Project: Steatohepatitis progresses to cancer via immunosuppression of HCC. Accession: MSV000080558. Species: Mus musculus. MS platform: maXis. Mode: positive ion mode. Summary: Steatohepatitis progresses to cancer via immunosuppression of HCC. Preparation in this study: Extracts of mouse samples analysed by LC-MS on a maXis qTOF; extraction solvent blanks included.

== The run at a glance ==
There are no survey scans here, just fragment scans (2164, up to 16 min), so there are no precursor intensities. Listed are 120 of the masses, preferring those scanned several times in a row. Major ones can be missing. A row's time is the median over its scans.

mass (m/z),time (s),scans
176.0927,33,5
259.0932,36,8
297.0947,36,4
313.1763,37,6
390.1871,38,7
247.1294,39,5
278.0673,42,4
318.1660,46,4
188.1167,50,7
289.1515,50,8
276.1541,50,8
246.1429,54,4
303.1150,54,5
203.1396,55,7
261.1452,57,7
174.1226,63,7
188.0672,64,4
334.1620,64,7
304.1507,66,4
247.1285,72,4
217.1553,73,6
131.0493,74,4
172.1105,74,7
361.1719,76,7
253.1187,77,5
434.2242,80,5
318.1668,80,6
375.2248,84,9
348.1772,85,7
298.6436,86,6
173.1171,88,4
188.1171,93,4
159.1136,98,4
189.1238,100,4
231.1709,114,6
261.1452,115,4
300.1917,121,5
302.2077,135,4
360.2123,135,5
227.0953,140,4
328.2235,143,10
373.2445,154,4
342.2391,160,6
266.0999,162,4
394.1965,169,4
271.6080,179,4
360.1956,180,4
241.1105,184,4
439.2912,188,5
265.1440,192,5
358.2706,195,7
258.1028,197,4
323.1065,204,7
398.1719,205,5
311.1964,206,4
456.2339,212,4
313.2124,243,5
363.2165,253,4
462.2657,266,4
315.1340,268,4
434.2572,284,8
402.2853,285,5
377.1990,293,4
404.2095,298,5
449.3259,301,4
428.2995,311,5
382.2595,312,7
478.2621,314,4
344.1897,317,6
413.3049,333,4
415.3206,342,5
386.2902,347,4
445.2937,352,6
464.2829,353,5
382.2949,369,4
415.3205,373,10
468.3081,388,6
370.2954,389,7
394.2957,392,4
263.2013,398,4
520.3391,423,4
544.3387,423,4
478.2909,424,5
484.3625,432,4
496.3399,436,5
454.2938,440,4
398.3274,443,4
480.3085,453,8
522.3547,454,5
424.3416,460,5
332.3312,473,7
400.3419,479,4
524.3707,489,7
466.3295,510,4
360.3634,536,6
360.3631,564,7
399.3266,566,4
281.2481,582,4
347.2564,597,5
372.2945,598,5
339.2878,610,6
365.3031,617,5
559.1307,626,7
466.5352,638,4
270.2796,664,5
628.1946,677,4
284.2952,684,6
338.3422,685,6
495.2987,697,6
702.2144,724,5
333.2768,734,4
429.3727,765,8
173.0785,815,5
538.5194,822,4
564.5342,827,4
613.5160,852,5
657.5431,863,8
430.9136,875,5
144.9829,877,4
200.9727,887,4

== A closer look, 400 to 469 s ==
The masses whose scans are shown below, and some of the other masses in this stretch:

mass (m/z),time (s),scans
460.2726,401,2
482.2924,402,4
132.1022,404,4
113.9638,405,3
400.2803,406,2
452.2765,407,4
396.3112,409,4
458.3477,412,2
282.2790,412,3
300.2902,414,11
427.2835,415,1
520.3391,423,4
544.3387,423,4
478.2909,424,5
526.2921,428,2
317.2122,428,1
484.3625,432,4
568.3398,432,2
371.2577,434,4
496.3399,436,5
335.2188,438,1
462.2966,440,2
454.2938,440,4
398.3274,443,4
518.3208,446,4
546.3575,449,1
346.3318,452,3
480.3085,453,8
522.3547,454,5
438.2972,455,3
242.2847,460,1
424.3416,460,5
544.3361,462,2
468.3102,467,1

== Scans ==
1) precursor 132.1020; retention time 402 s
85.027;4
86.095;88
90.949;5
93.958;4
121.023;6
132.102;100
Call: Ion C6H14NO2+, likely [M+H]+ of C6H13NO2; structure open.
Peaks: m/z 86.095 C5H12N+ loss of CH2O2; m/z 132.102 precursor

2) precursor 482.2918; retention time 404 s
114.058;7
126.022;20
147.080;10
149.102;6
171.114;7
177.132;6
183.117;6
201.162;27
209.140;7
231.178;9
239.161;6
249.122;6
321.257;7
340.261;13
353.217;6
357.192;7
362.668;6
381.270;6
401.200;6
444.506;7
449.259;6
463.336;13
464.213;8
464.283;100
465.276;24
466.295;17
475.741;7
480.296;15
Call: Losses from the precursor: H2O to 464.283. No formula scored well. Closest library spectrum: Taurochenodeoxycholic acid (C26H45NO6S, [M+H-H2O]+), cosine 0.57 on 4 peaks; too weak to name it.

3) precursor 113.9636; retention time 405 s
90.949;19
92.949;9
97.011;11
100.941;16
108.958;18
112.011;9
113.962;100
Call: Reads as inorganic or metal-containing ion.

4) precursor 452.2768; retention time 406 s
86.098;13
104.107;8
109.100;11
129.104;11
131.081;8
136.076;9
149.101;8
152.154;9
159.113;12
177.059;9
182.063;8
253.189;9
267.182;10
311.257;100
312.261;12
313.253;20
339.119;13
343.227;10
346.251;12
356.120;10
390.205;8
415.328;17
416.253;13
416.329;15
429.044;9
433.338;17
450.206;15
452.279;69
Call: Level 3: LPE 16:1 | C21H42NO7P | [M+H]+.
Peaks: m/z 109.100 C8H13+; m/z 136.076 C8H10NO+; m/z 311.257 C19H35O3+ loss of C2H8NO4P; m/z 343.227 C15H36O6P+ loss of C6H7NO; m/z 346.251 C18H37NO3P+ loss of C3H6O4; m/z 390.205 C18H33NO6P+; m/z 416.253 C21H39NO5P+ loss of 2 H2O; m/z 452.279 precursor

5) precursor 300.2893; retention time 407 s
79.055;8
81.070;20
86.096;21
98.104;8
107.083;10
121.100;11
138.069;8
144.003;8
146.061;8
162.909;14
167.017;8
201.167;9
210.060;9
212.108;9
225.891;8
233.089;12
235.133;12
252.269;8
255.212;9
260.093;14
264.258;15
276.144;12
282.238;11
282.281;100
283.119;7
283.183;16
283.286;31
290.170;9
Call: The ion is C18H38NO2+.
Peaks: m/z 79.055 C6H7+; m/z 81.070 C6H9+; m/z 86.096 C5H12N+; m/z 121.100 C9H13+; m/z 252.269 C17H34N+ loss of CH4O2; m/z 282.281 C18H36NO+ loss of H2O

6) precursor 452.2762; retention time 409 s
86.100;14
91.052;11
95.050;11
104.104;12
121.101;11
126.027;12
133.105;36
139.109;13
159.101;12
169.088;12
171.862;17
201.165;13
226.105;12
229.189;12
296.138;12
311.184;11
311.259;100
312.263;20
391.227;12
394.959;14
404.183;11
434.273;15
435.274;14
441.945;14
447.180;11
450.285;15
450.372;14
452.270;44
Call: Level 3: LPE 16:1 | C21H42NO7P | [M+H]+.
Peaks: m/z 95.050 C6H7O+; m/z 121.101 C9H13+; m/z 159.101 C8H15O3+; m/z 169.088 C9H13O3+; m/z 201.165 C15H21+; m/z 311.259 C19H35O3+ loss of C2H8NO4P; m/z 391.227 C19H36O6P+ loss of C2H7NO

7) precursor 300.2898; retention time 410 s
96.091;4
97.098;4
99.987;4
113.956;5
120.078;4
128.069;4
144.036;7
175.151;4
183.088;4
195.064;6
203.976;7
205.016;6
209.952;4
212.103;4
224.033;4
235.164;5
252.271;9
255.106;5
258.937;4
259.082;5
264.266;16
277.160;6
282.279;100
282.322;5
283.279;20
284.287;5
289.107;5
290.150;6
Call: The ion is C18H38NO2+.
Peaks: m/z 252.271 C17H34N+ loss of CH4O2; m/z 282.279 C18H36NO+ loss of H2O

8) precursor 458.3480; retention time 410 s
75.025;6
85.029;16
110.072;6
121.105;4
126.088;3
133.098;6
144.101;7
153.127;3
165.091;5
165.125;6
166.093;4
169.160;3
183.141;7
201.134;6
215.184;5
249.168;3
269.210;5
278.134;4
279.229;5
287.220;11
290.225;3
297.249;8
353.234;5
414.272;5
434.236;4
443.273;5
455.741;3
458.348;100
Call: Level 3: CAR 18:1;O2 | C25H47NO6 | [M+H]+.
Peaks: m/z 85.029 C4H5O2+; m/z 144.101 C7H14NO2+; m/z 153.127 C10H17O+; m/z 165.091 C10H13O2+; m/z 169.160 C11H21O+; m/z 249.168 C12H25O5+; m/z 269.210 C16H29O3+ loss of C9H19NO3; m/z 287.220 C16H31O4+ loss of C9H17NO2; m/z 458.348 precursor

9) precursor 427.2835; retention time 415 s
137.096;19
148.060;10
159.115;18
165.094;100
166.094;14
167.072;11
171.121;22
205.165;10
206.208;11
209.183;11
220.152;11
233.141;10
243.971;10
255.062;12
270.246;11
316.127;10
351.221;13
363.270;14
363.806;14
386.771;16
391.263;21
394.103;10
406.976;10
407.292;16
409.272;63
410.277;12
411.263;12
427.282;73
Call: Losses from the precursor: H2O to 409.272, 2 H2O to 391.263, CH2O2 + H2O to 363.270. No formula scored well. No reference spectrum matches.

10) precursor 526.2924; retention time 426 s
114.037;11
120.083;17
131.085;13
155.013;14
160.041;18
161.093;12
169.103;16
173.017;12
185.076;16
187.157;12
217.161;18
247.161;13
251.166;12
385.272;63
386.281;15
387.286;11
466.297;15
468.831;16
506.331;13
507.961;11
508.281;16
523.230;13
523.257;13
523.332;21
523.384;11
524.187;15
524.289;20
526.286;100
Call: Lipid: LPE 22:6 (C27H44NO7P, [M+H]+).
Peaks: m/z 120.083 C8H10N+; m/z 131.085 C10H11+; m/z 160.041 C9H6NO2+; m/z 169.103 C13H13+; m/z 217.161 C15H21O+; m/z 251.166 C15H23O3+; m/z 386.281 C21H41NO3P+ loss of C6H4O4; m/z 387.286 C25H39O3+ loss of C2H6NO4P; m/z 508.281 C27H43NO6P+ loss of H2O

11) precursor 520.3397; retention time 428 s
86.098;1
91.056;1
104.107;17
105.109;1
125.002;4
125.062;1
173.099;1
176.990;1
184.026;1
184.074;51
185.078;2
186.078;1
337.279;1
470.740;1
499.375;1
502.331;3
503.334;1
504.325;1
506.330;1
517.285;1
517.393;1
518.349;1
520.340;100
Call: [M+H]+ of LPC 18:2, C26H50NO7P (rule-based lipid annotation).
Peaks: m/z 104.107 C5H14NO+; m/z 502.331 C26H49NO6P+ loss of H2O; m/z 520.340 precursor

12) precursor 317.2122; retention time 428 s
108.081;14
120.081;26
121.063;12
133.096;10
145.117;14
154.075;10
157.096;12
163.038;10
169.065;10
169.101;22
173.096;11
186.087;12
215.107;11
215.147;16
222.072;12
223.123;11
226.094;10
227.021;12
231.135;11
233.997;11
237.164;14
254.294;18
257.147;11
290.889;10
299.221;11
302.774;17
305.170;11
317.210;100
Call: Fragments with one fitting formula: 133.096 C5H13N2O2+, 108.081 C7H10N+. No formula scored well. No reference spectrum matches.

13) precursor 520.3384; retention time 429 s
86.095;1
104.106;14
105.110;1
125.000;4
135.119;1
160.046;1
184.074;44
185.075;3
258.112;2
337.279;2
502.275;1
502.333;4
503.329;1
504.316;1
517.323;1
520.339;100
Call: LPC 18:2, C26H50NO7P, [M+H]+; lysophosphatidylcholine by its class-specific fragments.
Peaks: m/z 104.106 C5H14NO+; m/z 125.000 C2H6O4P+; m/z 184.074 C5H15NO4P+; m/z 502.333 C26H49NO6P+ loss of H2O; m/z 520.339 precursor

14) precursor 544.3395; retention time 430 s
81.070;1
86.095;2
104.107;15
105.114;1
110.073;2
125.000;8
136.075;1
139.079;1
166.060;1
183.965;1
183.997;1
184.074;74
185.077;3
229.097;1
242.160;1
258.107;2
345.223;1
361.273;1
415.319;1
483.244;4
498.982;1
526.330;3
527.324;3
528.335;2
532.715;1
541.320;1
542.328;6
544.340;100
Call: Level 3: LPC 20:4 | C28H50NO7P | [M+H]+.
Peaks: m/z 104.107 C5H14NO+; m/z 125.000 C2H6O4P+; m/z 526.330 C28H49NO6P+ loss of H2O; m/z 544.340 precursor

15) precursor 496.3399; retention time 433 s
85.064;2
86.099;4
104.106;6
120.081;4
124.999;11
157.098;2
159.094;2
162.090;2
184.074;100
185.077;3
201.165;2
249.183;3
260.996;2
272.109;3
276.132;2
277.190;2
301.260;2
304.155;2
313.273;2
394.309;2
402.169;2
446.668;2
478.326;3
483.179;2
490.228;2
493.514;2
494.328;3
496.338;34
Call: lysophosphatidylcholine; LPC 16:0; C24H50NO7P; [M+H]+. The spectrum gives chain length, not branching or attachment site.
Peaks: m/z 104.106 C5H14NO+; m/z 124.999 C2H6O4P+; m/z 184.074 C5H15NO4P+; m/z 496.338 precursor

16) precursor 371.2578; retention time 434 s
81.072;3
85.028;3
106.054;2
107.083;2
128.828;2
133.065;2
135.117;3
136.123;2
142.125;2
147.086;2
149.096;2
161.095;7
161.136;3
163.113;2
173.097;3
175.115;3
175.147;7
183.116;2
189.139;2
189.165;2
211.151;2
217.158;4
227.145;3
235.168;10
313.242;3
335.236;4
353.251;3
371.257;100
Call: The ion is C24H35O3+.
Peaks: m/z 81.072 C6H9+; m/z 85.028 C4H5O2+; m/z 133.065 C9H9O+; m/z 135.117 C10H15+; m/z 149.096 C10H13O+; m/z 161.095 C11H13O+; m/z 163.113 C11H15O+; m/z 173.097 C12H13O+ loss of C12H22O2; m/z 175.147 C13H19+ loss of C11H16O3; m/z 183.116 C14H15+ loss of C10H20O3; m/z 189.165 C14H21+ loss of C10H14O3; m/z 217.158 C15H21O+ loss of C9H14O2; m/z 227.145 C16H19O+ loss of C8H16O2; m/z 235.168 C15H23O2+ loss of C9H12O; m/z 335.236 C24H31O+ loss of 2 H2O; m/z 353.251 C24H33O2+ loss of H2O; m/z 371.257 precursor

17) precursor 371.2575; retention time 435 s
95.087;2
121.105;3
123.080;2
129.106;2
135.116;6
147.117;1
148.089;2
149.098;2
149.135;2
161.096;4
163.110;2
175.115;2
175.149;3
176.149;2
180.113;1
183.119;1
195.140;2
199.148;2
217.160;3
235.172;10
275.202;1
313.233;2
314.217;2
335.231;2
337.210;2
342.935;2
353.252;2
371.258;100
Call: The ion is C24H35O3+.
Peaks: m/z 95.087 C7H11+; m/z 123.080 C8H11O+; m/z 135.116 C10H15+; m/z 147.117 C11H15+; m/z 161.096 C11H13O+; m/z 175.149 C13H19+ loss of C11H16O3; m/z 183.119 C14H15+ loss of C10H20O3; m/z 195.140 C12H19O2+ loss of C12H16O; m/z 199.148 C15H19+ loss of C9H16O3; m/z 217.160 C15H21O+ loss of C9H14O2; m/z 235.172 C15H23O2+ loss of C9H12O; m/z 275.202 C18H27O2+ loss of C6H8O; m/z 353.252 C24H33O2+ loss of H2O; m/z 371.258 precursor

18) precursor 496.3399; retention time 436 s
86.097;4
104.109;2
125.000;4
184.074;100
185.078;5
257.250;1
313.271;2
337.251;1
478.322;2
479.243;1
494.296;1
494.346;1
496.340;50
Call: The ion is C24H51NO7P+.
Peaks: m/z 184.074 C5H15NO4P+; m/z 496.340 precursor

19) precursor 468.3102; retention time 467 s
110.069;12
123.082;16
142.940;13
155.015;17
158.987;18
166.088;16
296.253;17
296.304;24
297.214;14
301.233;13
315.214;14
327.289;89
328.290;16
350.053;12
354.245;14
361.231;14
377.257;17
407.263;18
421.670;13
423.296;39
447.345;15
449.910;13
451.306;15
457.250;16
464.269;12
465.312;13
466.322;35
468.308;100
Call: The ion is C22H47NO7P+. This scan alone may not settle the call.

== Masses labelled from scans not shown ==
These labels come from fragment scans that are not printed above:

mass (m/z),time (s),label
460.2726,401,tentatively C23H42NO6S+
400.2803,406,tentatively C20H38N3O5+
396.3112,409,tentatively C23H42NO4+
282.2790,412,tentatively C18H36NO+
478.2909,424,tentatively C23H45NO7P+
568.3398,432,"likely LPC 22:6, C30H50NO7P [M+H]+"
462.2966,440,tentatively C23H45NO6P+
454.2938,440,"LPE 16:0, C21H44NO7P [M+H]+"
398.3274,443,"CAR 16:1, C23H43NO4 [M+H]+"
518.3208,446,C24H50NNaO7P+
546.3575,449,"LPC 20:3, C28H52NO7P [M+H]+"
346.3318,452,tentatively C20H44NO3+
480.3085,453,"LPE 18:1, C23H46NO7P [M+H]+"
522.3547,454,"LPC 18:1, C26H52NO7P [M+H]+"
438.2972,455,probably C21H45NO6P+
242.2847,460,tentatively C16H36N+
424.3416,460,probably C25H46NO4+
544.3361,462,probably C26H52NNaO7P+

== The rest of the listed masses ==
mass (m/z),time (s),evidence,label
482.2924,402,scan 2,not assigned
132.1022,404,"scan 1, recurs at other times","probably C6H13NO2 [M+H]+ (perhaps background, or a peak's tail)"
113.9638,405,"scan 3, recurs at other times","probably an inorganic or metal-containing ion (perhaps background, or a peak's tail)"
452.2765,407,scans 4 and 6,"LPE 16:1, C21H42NO7P [M+H]+"
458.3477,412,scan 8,"CAR 18:1;O2, C25H47NO6 [M+H]+"
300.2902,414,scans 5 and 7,C18H38NO2+
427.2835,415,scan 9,not assigned
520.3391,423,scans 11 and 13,"LPC 18:2, C26H50NO7P [M+H]+"
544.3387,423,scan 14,"LPC 20:4, C28H50NO7P [M+H]+"
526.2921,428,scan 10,"LPE 22:6, C27H44NO7P [M+H]+"
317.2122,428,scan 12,not assigned
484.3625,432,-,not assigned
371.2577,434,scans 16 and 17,C24H35O3+
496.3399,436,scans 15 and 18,"LPC 16:0, C24H50NO7P [M+H]+"
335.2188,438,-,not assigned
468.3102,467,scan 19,probably C22H47NO7P+